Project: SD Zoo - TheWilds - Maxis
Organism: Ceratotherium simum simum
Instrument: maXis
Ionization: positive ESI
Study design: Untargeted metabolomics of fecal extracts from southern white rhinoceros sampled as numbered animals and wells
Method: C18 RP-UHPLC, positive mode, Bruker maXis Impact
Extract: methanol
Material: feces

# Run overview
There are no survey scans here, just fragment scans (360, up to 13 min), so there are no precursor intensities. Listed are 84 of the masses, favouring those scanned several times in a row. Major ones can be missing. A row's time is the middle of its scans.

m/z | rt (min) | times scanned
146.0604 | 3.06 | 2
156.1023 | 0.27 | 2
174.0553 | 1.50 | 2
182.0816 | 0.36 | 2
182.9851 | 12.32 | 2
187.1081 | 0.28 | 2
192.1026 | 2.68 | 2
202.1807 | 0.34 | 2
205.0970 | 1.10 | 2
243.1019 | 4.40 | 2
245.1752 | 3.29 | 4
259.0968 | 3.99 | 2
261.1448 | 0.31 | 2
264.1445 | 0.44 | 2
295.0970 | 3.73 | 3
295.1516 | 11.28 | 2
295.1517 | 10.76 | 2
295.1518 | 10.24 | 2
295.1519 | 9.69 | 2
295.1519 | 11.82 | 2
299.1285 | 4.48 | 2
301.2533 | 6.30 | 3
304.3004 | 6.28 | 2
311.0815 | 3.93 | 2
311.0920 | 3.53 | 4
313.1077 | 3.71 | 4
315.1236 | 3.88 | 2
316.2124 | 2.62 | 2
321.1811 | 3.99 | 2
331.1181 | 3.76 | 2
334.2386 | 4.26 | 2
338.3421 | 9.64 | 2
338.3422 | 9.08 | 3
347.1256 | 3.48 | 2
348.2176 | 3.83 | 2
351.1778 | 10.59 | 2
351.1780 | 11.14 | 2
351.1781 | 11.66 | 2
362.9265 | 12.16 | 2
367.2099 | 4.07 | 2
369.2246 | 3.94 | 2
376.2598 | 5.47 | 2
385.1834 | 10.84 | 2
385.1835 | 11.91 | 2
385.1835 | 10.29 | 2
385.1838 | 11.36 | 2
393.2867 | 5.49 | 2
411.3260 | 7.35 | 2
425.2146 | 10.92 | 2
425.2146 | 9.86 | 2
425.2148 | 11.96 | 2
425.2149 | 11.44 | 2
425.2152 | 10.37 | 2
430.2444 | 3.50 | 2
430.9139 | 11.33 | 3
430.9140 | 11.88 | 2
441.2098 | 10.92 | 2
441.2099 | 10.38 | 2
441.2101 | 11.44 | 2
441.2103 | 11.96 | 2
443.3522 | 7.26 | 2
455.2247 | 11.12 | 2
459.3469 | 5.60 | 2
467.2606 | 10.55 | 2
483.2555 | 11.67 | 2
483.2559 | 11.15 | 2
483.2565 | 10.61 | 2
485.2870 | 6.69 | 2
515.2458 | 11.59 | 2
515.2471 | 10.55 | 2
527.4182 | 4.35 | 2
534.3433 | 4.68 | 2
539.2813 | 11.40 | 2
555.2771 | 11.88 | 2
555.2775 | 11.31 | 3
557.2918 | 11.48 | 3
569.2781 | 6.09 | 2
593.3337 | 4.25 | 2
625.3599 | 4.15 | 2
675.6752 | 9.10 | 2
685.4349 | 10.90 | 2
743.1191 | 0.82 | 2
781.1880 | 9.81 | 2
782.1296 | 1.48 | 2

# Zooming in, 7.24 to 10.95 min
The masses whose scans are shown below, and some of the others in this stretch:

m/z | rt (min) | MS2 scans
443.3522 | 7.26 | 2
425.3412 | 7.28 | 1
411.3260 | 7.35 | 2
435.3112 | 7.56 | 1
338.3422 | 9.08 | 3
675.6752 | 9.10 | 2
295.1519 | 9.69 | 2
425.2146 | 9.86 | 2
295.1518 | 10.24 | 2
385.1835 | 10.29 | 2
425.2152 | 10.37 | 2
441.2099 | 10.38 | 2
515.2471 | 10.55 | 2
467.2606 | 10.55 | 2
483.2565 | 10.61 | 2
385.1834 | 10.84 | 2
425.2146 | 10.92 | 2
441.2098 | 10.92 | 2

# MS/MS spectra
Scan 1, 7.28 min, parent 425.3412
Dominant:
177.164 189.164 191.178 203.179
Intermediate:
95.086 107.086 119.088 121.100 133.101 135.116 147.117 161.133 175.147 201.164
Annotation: The ion is C29H45O2+. Likely class: Prenol lipids.

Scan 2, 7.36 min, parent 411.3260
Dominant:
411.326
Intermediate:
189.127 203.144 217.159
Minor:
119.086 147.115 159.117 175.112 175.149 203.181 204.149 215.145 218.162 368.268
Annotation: Assigned ions: 217.159 C15H21O+, 203.181 C15H23+, 203.144 C14H19O+, 189.127 C13H17O+, 175.112 C12H15O+, 119.086 C9H11+. The ion is C28H43O2+.

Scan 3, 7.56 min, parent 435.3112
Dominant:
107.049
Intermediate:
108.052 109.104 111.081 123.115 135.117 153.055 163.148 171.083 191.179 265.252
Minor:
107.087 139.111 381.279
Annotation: Best ion formula, uncertain: C26H43O5+.

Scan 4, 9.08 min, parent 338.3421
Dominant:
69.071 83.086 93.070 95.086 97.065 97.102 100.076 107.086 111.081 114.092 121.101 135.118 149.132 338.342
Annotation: The ion is C22H44NO+. Likely class: Fatty Acyls.

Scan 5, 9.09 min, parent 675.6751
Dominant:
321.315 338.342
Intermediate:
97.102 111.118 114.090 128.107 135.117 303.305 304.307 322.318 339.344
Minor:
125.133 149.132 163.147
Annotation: Peaks explained: 338.342 C22H44NO+, 321.315 C22H41O+, 303.305 C22H39+, 97.102 C7H13+. The ion is C44H87N2O2+. Likely class: Fatty Acyls.

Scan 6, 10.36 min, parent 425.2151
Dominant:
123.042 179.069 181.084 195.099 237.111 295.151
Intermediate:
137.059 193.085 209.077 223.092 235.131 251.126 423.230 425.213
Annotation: C20H34NaO8+; most likely C20H34O8 as [M+Na]+. No structure assigned.

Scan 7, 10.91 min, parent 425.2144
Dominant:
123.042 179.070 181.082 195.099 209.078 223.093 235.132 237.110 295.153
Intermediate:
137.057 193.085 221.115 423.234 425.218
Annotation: Fragments: 237.110 C11H18NaO4+, 223.093 C10H16NaO4+, 195.099 C9H16NaO3+. C20H34NaO8+; most likely C20H34O8 as [M+Na]+. No structure assigned.

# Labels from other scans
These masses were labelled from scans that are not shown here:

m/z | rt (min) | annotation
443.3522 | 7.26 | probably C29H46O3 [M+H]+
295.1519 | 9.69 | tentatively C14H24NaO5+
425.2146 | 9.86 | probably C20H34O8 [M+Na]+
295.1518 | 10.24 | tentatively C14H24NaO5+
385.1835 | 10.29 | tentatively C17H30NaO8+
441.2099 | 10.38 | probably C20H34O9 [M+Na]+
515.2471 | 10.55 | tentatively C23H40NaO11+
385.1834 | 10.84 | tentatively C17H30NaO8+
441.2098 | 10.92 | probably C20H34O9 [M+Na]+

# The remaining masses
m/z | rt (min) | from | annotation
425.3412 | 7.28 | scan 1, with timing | probably [M+H-H2O]+ of the molecule that gives 443.3522 (C29H46O3)
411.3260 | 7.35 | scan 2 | C28H43O2+
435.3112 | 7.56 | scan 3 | tentatively C26H43O5+
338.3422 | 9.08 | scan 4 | C22H44NO+
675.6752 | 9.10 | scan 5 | C44H87N2O2+
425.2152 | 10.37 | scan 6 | probably C20H34O8 [M+Na]+
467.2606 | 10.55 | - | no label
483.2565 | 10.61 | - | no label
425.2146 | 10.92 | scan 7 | probably C20H34O8 [M+Na]+

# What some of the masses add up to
- At 7.26 min, 2 masses probably come from one molecule, C29H46O3: 443.3522 [M+H]+ and 425.3412 [M+H-H2O]+.